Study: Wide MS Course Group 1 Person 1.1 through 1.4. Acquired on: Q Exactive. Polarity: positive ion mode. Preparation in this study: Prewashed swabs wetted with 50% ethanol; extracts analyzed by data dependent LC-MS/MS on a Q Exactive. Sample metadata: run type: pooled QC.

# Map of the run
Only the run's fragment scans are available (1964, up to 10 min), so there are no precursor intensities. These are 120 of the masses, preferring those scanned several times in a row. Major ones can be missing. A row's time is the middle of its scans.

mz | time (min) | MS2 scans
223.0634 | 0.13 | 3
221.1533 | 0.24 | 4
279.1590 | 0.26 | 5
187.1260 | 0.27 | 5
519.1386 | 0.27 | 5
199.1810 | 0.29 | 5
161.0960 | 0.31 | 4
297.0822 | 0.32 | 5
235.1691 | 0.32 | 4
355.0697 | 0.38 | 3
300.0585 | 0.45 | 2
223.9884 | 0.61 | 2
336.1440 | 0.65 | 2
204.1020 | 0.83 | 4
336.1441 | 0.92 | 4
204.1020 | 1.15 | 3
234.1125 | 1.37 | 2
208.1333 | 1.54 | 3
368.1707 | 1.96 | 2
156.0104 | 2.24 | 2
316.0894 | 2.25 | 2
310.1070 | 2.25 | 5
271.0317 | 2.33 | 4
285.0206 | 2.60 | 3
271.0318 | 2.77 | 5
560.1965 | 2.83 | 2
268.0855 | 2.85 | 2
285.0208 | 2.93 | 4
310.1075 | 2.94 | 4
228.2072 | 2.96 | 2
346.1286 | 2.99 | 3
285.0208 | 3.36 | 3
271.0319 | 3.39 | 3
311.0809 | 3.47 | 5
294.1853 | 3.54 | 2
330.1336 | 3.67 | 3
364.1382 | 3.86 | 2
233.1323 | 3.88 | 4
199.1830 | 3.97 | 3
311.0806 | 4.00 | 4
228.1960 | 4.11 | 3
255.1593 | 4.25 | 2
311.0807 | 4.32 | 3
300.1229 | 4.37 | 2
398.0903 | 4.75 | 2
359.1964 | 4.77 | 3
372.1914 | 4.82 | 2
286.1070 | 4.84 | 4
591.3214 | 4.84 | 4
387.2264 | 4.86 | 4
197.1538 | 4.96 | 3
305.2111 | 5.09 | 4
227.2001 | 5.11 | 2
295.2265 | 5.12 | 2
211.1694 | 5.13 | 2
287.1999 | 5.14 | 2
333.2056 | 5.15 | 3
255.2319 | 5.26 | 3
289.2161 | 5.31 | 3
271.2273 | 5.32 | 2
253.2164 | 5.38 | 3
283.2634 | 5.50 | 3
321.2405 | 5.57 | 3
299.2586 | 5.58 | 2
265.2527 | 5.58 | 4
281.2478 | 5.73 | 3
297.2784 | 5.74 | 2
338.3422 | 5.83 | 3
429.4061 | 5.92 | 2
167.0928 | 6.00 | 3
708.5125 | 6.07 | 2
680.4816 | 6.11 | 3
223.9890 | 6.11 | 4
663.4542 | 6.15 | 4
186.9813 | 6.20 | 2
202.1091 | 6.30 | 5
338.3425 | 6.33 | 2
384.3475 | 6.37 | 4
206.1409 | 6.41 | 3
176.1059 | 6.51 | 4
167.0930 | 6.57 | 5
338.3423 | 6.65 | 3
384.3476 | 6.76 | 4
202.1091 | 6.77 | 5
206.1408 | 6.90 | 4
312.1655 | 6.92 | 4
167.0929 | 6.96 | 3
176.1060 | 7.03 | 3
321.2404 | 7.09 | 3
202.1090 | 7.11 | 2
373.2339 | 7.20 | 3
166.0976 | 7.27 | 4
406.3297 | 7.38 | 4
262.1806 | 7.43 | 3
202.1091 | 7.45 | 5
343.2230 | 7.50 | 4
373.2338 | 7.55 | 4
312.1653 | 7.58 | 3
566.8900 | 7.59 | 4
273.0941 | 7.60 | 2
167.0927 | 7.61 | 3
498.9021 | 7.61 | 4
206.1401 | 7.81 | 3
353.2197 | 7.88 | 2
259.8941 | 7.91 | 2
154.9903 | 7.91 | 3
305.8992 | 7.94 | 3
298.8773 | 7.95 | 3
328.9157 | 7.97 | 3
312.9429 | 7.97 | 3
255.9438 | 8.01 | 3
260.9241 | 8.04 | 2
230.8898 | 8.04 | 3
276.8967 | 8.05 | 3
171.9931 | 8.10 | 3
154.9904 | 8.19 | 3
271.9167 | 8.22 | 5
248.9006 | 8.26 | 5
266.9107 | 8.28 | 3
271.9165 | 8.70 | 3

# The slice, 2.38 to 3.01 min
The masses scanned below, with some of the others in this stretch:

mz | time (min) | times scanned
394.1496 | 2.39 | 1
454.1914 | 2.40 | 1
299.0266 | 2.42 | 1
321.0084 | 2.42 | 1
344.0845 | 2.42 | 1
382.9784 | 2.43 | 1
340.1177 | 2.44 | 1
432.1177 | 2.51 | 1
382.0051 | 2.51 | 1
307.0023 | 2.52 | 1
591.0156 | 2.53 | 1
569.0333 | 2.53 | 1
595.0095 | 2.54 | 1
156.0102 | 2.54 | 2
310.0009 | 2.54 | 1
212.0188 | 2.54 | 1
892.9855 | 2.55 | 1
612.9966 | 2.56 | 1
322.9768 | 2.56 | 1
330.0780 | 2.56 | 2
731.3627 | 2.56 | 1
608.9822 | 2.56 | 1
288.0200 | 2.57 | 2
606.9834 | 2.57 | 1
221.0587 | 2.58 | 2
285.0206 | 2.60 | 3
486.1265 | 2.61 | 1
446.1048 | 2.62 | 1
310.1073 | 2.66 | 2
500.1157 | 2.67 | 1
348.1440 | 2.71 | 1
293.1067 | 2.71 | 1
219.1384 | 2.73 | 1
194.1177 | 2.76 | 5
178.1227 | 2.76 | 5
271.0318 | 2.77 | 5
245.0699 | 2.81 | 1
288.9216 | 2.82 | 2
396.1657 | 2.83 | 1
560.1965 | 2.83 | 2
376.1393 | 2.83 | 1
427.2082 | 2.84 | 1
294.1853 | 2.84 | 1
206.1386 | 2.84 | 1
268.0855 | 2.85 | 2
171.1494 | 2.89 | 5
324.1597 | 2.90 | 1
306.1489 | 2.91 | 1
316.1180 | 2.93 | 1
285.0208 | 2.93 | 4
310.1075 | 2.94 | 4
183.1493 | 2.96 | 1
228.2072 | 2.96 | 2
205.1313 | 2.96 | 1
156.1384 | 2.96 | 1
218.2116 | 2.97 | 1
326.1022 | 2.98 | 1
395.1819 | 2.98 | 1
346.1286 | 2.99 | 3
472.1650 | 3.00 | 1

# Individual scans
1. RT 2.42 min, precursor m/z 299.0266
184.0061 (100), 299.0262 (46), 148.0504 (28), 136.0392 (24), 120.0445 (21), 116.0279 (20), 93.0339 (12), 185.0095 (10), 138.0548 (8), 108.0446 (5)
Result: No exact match. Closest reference: sulfamethizole, Cc1nnc(NS(=O)(=O)c2ccc(N)cc2)s1 ([M+H]+ 271.0318), shifted by +27.9949 (+CO). 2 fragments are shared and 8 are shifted. Likely C10H10N4O3S2, observed as [M+H]+. The formula is firmer than the structure.
Assigned peaks:
299.0262 C10H11N4O3S2+ precursor
184.0061 C7H6NO3S+
148.0504 C7H6N3O+
138.0548 C7H8NO2+
136.0392 C7H6NO2+
120.0445 C7H6NO+
116.0279 C3H6N3S+
108.0446 C6H6NO+
93.0339 C6H5O+

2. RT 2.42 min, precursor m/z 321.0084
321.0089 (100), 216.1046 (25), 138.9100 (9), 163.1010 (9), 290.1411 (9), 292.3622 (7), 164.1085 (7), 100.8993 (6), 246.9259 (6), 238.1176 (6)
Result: Comes out with scan 1, and the two masses fit one molecule, C10H10N4O3S2, as [M+H]+ there and [M+Na]+ here. That would make the ion C10H10N4NaO3S2+.

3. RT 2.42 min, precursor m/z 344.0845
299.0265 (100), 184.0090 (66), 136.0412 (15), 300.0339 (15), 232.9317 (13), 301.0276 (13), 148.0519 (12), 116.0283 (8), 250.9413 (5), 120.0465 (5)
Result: Mass differences fit C2H7N to 299.0265.

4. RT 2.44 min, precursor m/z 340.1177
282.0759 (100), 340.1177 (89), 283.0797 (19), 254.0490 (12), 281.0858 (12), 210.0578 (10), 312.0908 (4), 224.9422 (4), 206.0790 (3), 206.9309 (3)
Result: Tentative formulas, best first: C19H18NO5+, score 0.20.

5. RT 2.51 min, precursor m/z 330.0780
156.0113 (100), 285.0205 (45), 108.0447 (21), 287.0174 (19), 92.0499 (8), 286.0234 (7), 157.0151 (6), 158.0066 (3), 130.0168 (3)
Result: Mass differences fit C2H7N to 285.0205. Fragments with one fitting formula: 108.0447 C6H6NO+, 92.0499 C6H6N+.

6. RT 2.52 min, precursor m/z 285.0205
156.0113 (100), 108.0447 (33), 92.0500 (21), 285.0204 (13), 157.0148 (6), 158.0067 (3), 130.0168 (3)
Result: [M+H]+, C10H9ClN4O2S, Nc1ccc(S(=O)(=O)Nc2ccc(Cl)nn2)cc1, Sulfachloropyridazine [level 2] The spectrum does not separate it from Sulfaclozine (Nc1ccc(S(=O)(=O)Nc2cncc(Cl)n2)cc1). Class: Benzenoids > Benzene and substituted derivatives.
Assigned peaks:
285.0204 C10H10ClN4O2S+ precursor
156.0113 C6H6NO2S+
130.0168 C4H5ClN3+
108.0447 C6H6NO+
92.0500 C6H6N+

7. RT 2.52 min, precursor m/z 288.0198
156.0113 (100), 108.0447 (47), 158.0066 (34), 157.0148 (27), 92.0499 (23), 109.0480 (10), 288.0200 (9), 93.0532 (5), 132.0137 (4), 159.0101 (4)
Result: Tentatively Cc1onc(NS(=O)(=O)c2ccc(N)cc2)c1Cl (C10H10ClN3O3S, [M+H]+). (p = 0.67).
Assigned peaks:
288.0200 C10H11ClN3O3S+ precursor
156.0113 C6H6NO2S+
108.0447 C6H6NO+
92.0499 C6H6N+
Chance of each structure for C10H10ClN3O3S [M+H]+:
Cc1onc(NS(=O)(=O)c2ccc(N)cc2)c1Cl: 0.67
other: 0.33

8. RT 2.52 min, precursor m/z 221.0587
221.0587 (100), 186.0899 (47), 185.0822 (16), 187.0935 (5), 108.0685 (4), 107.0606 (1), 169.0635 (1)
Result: Likely formula C10H9ClN4 ([M+H]+, ion C10H10ClN4+). (p = 0.98).
Assigned peaks:
221.0587 C10H10ClN4+ precursor
186.0899 C10H10N4+•
185.0822 C10H9N4+ (HCl lost)
Chance of each structure for C10H9ClN4 [M+H]+:
4-N-(6-chloropyridazin-3-yl)benzene-1,4-diamine, Nc1ccc(Nc2ccc(Cl)nn2)cc1: 0.29
4-N-(5-chloropyrimidin-2-yl)benzene-1,4-diamine, Nc1ccc(Nc2ncc(Cl)cn2)cc1: 0.04
Nc1ccc(Nc2nccc(Cl)n2)cc1 (in silico): 0.03
other: 0.64

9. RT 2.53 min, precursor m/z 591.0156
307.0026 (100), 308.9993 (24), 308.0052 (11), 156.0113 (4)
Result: Comes out with scan 6, and together they fit one molecule, C10H9ClN4O2S, as [M+H]+ there and [2M+Na]+ here. The ion is then C20H18Cl2N8NaO4S2+.

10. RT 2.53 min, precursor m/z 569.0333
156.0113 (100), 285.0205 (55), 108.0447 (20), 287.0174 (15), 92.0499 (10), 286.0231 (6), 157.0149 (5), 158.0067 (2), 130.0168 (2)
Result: Appears at about the same time as scan 6, and the two masses fit one molecule, C10H9ClN4O2S, as [M+H]+ there and [2M+H]+ here. So this ion is probably C20H19Cl2N8O4S2+.
Assigned peaks:
108.0447 C6H6NO+
92.0499 C6H6N+

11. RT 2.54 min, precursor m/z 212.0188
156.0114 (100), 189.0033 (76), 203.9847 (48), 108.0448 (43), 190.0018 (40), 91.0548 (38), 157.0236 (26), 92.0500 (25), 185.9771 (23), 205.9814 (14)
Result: Probably not a sample metabolite as such: iron adduct ion, FeC8H14NS+. (p = 0.88)

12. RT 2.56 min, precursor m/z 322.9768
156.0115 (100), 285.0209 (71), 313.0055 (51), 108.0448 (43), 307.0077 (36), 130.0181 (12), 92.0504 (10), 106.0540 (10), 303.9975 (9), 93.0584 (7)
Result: Appears at about the same time as scan 6, and the two masses fit one molecule, C10H9ClN4O2S, as [M+H]+ there and [M+K]+ here. [M+K]+ of C10H9ClN4O2S, probably Sulfachloropyridazine, Nc1ccc(S(=O)(=O)Nc2ccc(Cl)nn2)cc1. (p = 0.82). Likely class: Benzene and substituted derivatives. This ion alone may not settle the call.
Assigned peaks:
156.0115 C6H6NO2S+ from *S(=O)(=O)c1ccc(N)cc1
108.0448 C6H6NO+
92.0504 C6H6N+ from *c1ccc(N)cc1

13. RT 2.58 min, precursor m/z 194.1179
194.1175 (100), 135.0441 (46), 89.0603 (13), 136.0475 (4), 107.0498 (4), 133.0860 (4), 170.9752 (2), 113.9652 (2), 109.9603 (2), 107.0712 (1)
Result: Ion formula C11H16NO2+; adduct and structure open. (p = 0.99).
Assigned peaks:
194.1175 C11H16NO2+ precursor
135.0441 C8H7O2+ (C3H9N lost)
107.0498 C7H7O+ (C4H9NO lost)

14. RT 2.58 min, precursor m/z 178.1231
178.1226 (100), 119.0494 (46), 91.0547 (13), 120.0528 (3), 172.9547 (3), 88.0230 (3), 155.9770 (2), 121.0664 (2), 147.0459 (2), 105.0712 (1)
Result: Ion formula C11H16NO+; adduct and structure open. (p = 1.00).
Assigned peaks:
178.1226 C11H16NO+ precursor
119.0494 C8H7O+ (C3H9N lost)
91.0547 C7H7+ (C4H9NO lost)

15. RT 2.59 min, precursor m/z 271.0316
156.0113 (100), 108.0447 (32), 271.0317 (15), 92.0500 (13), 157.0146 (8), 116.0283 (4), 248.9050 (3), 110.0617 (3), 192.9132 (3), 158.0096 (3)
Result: [M+H]+ of sulfamethizole (C9H10N4O2S2); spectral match. n1nc(C)sc1NS(=O)(=O)c1ccc(N)cc1. Compound class: Benzenoids > Benzene and substituted derivatives.
Assigned peaks:
271.0317 C9H11N4O2S2+ precursor
158.0096 C6H8NS2+
156.0113 C6H6NO2S+ from *S(=O)(=O)c1ccc(N)cc1
116.0283 C3H6N3S+
108.0447 C6H6NO+
92.0500 C6H6N+ from *c1ccc(N)cc1

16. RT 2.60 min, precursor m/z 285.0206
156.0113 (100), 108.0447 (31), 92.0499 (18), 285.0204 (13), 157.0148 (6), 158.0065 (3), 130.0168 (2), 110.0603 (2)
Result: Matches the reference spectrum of Sulfachloropyridazine. Formula C10H9ClN4O2S, ion [M+H]+, structure Nc1ccc(S(=O)(=O)Nc2ccc(Cl)nn2)cc1. The isomer Sulfaclozine (Nc1ccc(S(=O)(=O)Nc2cncc(Cl)n2)cc1) fits about as well. Belongs to Benzene and substituted derivatives.
Assigned peaks:
285.0204 C10H10ClN4O2S+ precursor
156.0113 C6H6NO2S+
130.0168 C4H5ClN3+
110.0603 C6H8NO+
108.0447 C6H6NO+
92.0499 C6H6N+

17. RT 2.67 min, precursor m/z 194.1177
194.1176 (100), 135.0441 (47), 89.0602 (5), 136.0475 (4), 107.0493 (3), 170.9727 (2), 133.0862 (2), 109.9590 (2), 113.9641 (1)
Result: Ion formula C11H16NO2+; adduct and structure open. (p = 0.99).
Assigned peaks:
194.1176 C11H16NO2+ precursor
135.0441 C8H7O2+ (C3H9N lost)
107.0493 C7H7O+ (C4H9NO lost)

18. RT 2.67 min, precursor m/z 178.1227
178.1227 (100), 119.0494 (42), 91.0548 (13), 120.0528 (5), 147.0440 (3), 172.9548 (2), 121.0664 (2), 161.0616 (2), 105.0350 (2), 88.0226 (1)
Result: Ion formula C11H16NO+; adduct and structure open. (p = 1.00).
Assigned peaks:
178.1227 C11H16NO+ precursor
119.0494 C8H7O+ (C3H9N lost)
91.0548 C7H7+ (C4H9NO lost)

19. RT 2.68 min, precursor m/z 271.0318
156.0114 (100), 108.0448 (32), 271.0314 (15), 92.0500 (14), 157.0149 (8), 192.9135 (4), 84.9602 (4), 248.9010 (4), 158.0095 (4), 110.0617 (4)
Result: sulfamethizole, C9H10N4O2S2, [M+H]+, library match (level 2). SMILES Cc1nnc(NS(=O)(=O)c2ccc(N)cc2)s1. Class: Benzenoids > Benzene and substituted derivatives.
Assigned peaks:
271.0314 C9H11N4O2S2+ precursor
158.0095 C6H8NS2+
156.0114 C6H6NO2S+ from *S(=O)(=O)c1ccc(N)cc1
108.0448 C6H6NO+
92.0500 C6H6N+ from *c1ccc(N)cc1

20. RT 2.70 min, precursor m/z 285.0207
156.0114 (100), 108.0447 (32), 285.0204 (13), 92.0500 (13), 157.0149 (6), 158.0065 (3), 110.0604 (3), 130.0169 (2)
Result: [M+H]+ of Sulfachloropyridazine (C10H9ClN4O2S); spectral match. c1cc(S(=O)(=O)Nc2ccc(Cl)nn2)ccc1N The spectrum does not separate it from Sulfaclozine (Nc1ccc(S(=O)(=O)Nc2cncc(Cl)n2)cc1). (Benzene and substituted derivatives).
Assigned peaks:
285.0204 C10H10ClN4O2S+ precursor
156.0114 C6H6NO2S+
130.0169 C4H5ClN3+
110.0604 C6H8NO+
108.0447 C6H6NO+
92.0500 C6H6N+

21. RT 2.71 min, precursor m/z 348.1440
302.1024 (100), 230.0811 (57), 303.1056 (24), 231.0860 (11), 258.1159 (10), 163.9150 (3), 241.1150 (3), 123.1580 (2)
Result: Likely formula C18H21NO6 ([M+H]+, ion C18H22NO6+). (p = 0.96).
Assigned peaks:
302.1024 C16H16NO5+ (C2H6O lost)
230.0811 C13H12NO3+

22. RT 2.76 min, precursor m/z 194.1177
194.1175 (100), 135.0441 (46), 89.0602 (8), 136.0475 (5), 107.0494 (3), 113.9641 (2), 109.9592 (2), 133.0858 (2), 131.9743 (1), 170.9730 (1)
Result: Ion formula C11H16NO2+; adduct and structure open. (p = 0.99).
Assigned peaks:
194.1175 C11H16NO2+ precursor
135.0441 C8H7O2+ (C3H9N lost)
107.0494 C7H7O+ (C4H9NO lost)

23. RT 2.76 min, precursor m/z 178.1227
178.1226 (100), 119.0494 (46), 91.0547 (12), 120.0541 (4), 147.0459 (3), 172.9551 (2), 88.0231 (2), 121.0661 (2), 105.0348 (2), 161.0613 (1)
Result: Ion formula C11H16NO+; adduct and structure open. (p = 1.00).
Assigned peaks:
178.1226 C11H16NO+ precursor
119.0494 C8H7O+ (C3H9N lost)
91.0547 C7H7+ (C4H9NO lost)

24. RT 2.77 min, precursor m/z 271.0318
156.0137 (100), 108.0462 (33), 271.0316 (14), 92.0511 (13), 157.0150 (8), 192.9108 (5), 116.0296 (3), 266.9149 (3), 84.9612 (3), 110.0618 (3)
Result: [M+H]+ of sulfamethizole (C9H10N4O2S2); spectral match. c1cc(N)ccc1S(=O)(=O)Nc1nnc(C)s1

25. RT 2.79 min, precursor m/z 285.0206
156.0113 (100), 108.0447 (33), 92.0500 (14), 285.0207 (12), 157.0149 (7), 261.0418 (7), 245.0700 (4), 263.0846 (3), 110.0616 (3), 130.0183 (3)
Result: [M+H]+, C10H9ClN4O2S, Nc1ccc(S(=O)(=O)Nc2ccc(Cl)nn2)cc1, Sulfachloropyridazine [level 2] Ambiguous: Sulfaclozine (Nc1ccc(S(=O)(=O)Nc2cncc(Cl)n2)cc1) fits too. Belongs to Benzenoids / Benzene and substituted derivatives.
Assigned peaks:
285.0207 C10H10ClN4O2S+ precursor
156.0113 C6H6NO2S+
108.0447 C6H6NO+
92.0500 C6H6N+

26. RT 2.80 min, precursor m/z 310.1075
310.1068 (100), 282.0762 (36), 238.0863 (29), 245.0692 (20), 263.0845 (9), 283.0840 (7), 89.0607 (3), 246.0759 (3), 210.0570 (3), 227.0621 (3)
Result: Formula only (level 4): ion C18H16NO4+; adduct uncertain.
Assigned peaks:
310.1068 C18H16NO4+ precursor
283.0840 C16H13NO4+•
282.0762 C16H12NO4+ (C2H4 lost)
246.0759 C13H12NO4+ (C5H4 lost)
245.0692 C13H11NO4+•
238.0863 C15H12NO2+ (C3H4O2 lost)

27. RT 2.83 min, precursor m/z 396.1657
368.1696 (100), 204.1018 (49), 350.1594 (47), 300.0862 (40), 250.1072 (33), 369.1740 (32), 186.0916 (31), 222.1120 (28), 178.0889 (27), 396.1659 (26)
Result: Likely formula C19H25NO8 ([M+H]+, ion C19H26NO8+).

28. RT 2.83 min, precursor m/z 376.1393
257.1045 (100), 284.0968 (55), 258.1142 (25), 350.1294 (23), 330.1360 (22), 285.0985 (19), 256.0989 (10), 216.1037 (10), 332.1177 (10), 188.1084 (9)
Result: Ion formula C19H22NO7+; adduct and structure open.

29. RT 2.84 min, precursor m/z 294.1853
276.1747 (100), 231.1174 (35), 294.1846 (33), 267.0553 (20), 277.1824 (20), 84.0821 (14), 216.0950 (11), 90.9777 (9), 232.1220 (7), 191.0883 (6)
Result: Tentatively E-10-Hydroxyamitriptyline, CN(C)CCC=C1c2ccccc2CC(O)c2ccccc21 (C20H23NO, [M+H]+). (p = 0.67). Likely class: Dibenzocycloheptenes.
Assigned peaks:
294.1846 C20H24NO+ precursor
277.1824 C20H23N+•
276.1747 C20H22N+ (H2O lost)
231.1174 C18H15+
Chance of each structure for C20H23NO [M+H]+:
E-10-Hydroxyamitriptyline, CN(C)CCC=C1c2ccccc2CC(O)c2ccccc21: 0.67
CN(C)CCCC1(O)c2ccccc2C=Cc2ccccc21: 0.04
CN(C)CCCC1(O)C=c2ccccc2=Cc2ccccc21: 0.03
other: 0.26

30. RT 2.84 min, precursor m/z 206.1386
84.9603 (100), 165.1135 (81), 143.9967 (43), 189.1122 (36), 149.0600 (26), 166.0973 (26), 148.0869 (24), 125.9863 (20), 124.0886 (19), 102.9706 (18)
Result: Ion formula C9H20NO4+; adduct and structure open. A better scan would help confirm this. Much of the strong signal is not assigned to this ion.

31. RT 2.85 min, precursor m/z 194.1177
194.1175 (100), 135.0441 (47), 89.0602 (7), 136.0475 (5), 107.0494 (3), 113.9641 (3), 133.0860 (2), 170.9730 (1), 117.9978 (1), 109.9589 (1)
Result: Ion formula C11H16NO2+; adduct and structure open. (p = 0.99).
Assigned peaks:
194.1175 C11H16NO2+ precursor
135.0441 C8H7O2+ (C3H9N lost)
107.0494 C7H7O+ (C4H9NO lost)

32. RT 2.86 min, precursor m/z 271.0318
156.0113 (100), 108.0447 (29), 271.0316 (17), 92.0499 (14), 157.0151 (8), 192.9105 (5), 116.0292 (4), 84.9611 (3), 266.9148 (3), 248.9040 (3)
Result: [M+H]+ of sulfamethizole (C9H10N4O2S2); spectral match. Cc1nnc(NS(=O)(=O)c2ccc(N)cc2)s1. Class: Benzenoids > Benzene and substituted derivatives.
Assigned peaks:
271.0316 C9H11N4O2S2+ precursor
156.0113 C6H6NO2S+ from *S(=O)(=O)c1ccc(N)cc1
108.0447 C6H6NO+
92.0499 C6H6N+ from *c1ccc(N)cc1

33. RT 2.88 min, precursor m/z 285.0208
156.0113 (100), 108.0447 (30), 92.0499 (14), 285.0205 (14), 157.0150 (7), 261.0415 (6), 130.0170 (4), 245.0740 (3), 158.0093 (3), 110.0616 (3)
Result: Sulfachloropyridazine, C10H9ClN4O2S, [M+H]+, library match (level 2). SMILES Nc1ccc(S(=O)(=O)Nc2ccc(Cl)nn2)cc1 The isomer Sulfaclozine (Nc1ccc(S(=O)(=O)Nc2cncc(Cl)n2)cc1) fits about as well. Compound class: Benzenoids / Benzene and substituted derivatives.
Assigned peaks:
285.0205 C10H10ClN4O2S+ precursor
156.0113 C6H6NO2S+
130.0170 C4H5ClN3+
108.0447 C6H6NO+
92.0499 C6H6N+

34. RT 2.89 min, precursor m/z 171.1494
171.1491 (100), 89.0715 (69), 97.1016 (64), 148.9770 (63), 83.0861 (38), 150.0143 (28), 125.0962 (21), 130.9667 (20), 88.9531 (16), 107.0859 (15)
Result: Likely formula C9H18N2O ([M+H]+, ion C9H19N2O+). (p = 0.90).
Assigned peaks:
171.1491 C9H19N2O+ precursor
125.0962 C8H13O+ (CH6N2 lost)
107.0859 C8H11+
97.1016 C7H13+ (C2H6N2O lost)
89.0715 C3H9N2O+ (C6H10 lost)
83.0861 C6H11+ (C3H8N2O lost)
Chance of each structure for C9H18N2O [M+H]+:
1-Cyclohexyl-3-ethylurea, CCNC(=O)NC1CCCCC1: 0.13
other: 0.87

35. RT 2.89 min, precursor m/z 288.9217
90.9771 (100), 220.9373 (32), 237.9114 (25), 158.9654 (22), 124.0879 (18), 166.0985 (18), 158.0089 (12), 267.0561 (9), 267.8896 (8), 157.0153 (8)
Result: Likely inorganic or metal-containing ion. (p = 0.80)

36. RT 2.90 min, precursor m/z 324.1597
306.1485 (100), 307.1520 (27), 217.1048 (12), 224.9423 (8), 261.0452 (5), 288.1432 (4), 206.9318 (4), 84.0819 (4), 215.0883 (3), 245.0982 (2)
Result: Tentative formulas, best first: C20H22NO3+, score 0.69. If right, neutral C20H21NO3, [M+H]+.

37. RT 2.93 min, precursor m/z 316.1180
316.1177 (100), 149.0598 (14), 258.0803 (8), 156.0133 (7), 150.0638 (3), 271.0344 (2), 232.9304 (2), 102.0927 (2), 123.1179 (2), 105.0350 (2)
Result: Best ion formula, uncertain: C17H18NO5+.

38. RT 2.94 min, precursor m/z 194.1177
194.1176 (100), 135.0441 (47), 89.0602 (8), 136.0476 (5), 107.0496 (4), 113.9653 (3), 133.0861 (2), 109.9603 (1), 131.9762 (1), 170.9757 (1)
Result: Ion formula C11H16NO2+; adduct and structure open. (p = 0.99).
Assigned peaks:
194.1176 C11H16NO2+ precursor
135.0441 C8H7O2+ (C3H9N lost)
107.0496 C7H7O+ (C4H9NO lost)

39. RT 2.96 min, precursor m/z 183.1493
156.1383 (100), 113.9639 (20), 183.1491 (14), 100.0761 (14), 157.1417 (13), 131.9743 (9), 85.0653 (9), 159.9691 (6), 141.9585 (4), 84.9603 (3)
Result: Likely formula C10H18N2O ([M+H]+, ion C10H19N2O+). A better scan would help confirm this. (p = 0.88).
Assigned peaks:
183.1491 C10H19N2O+ precursor
156.1383 C9H18NO+ (HCN lost)
100.0761 C5H10NO+ (C5H9N lost)
85.0653 C5H9O+ (C5H10N2 lost)

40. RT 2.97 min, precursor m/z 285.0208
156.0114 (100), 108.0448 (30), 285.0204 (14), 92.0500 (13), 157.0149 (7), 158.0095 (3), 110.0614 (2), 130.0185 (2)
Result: C10H9ClN4O2S, seen as [M+H]+. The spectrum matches Sulfachloropyridazine, Nc1ccc(S(=O)(=O)Nc2ccc(Cl)nn2)cc1 (MSI level 2). Could also be Sulfaclozine (Nc1ccc(S(=O)(=O)Nc2cncc(Cl)n2)cc1).
Assigned peaks:
285.0204 C10H10ClN4O2S+ precursor
156.0114 C6H6NO2S+
108.0448 C6H6NO+
92.0500 C6H6N+

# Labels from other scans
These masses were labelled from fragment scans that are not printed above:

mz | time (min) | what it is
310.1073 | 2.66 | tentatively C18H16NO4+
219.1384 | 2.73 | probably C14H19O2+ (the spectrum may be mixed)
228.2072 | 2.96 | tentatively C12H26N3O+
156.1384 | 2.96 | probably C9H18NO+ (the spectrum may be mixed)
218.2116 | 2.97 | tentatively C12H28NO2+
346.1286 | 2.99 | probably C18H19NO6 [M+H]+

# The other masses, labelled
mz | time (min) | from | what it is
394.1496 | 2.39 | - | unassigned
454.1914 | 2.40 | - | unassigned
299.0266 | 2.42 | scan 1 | probably C10H10N4O3S2 [M+H]+
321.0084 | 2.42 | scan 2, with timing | probably [M+Na]+ of the molecule that gives 299.0266 (C10H10N4O3S2)
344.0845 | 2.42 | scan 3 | unassigned
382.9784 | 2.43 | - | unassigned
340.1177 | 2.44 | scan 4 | unassigned
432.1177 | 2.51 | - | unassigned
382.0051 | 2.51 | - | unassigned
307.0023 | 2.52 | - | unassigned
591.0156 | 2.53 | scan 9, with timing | probably [2M+Na]+ of the molecule that gives 285.0206 (putatively Sulfachloropyridazine or an isomer), often an added standard
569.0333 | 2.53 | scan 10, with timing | probably [2M+H]+ of the molecule that gives 285.0206 (putatively Sulfachloropyridazine or an isomer), often an added standard
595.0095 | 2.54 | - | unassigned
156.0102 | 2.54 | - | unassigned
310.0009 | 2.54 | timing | probably [M+Na]+ of the molecule that gives 288.0200 (tentatively Cc1onc(NS(=O)(=O)c2ccc(N)cc2)c1Cl), often an added standard
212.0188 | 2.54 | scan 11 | probably an iron adduct ion
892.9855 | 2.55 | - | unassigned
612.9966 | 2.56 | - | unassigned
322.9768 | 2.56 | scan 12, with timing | probably [M+K]+ of the molecule that gives 285.0206 (putatively Sulfachloropyridazine or an isomer), often an added standard
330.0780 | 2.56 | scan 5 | unassigned
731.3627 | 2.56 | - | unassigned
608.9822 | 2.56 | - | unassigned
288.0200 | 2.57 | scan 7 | tentatively Cc1onc(NS(=O)(=O)c2ccc(N)cc2)c1Cl, C10H10ClN3O3S [M+H]+, often an added standard
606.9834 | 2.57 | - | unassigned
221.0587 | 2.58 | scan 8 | probably C10H9ClN4 [M+H]+
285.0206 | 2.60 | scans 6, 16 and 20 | putatively Sulfachloropyridazine or an isomer, C10H9ClN4O2S [M+H]+, often an added standard
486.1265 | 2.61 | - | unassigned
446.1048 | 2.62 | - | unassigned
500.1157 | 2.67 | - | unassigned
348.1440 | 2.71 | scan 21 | probably C18H21NO6 [M+H]+
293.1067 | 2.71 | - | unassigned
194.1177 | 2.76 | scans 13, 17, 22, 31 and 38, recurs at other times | C11H16NO2+ (perhaps background, or a peak's tail)
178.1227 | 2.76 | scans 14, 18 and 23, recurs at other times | C11H16NO+ (perhaps background, or a peak's tail)
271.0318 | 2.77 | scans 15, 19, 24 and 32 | putatively sulfamethizole, C9H10N4O2S2 [M+H]+, often an added standard
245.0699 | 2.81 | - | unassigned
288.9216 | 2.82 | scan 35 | probably an inorganic or metal-containing ion
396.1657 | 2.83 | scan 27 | probably C19H25NO8 [M+H]+
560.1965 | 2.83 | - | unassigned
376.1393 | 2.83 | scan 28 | probably C19H22NO7+
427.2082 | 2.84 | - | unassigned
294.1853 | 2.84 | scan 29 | tentatively E-10-Hydroxyamitriptyline, C20H23NO [M+H]+
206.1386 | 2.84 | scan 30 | probably C9H20NO4+ (the spectrum may be mixed)
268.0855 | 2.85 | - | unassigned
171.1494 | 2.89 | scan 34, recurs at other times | probably C9H18N2O [M+H]+ (perhaps background, or a peak's tail)
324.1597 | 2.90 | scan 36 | unassigned
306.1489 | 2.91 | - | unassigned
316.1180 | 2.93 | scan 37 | tentatively C17H18NO5+
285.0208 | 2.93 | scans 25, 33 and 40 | putatively Sulfachloropyridazine or an isomer, C10H9ClN4O2S [M+H]+, often an added standard
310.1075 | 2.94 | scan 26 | C18H16NO4+
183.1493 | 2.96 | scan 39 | probably C10H18N2O [M+H]+
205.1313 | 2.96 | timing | probably [M+Na]+ of the molecule that gives 183.1493 (C10H18N2O)
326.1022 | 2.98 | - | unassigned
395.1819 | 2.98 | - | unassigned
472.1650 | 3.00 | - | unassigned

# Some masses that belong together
- At 2.42 min, 2 masses probably come from one molecule, C10H10N4O3S2: 299.0266 [M+H]+ and 321.0084 [M+Na]+.
- At 2.57 min, 2 masses probably come from one molecule, tentatively Cc1onc(NS(=O)(=O)c2ccc(N)cc2)c1Cl (C10H10ClN3O3S), often an added standard: 288.0200 [M+H]+ and 310.0009 [M+Na]+.
- At 2.60 min, 4 masses probably come from one molecule, putatively Sulfachloropyridazine or an isomer (C10H9ClN4O2S), often an added standard: 285.0206 [M+H]+, 322.9768 [M+K]+, 569.0333 [2M+H]+ and 591.0156 [2M+Na]+.
- At 2.96 min, 2 masses probably come from one molecule, C10H18N2O: 183.1493 [M+H]+ and 205.1313 [M+Na]+.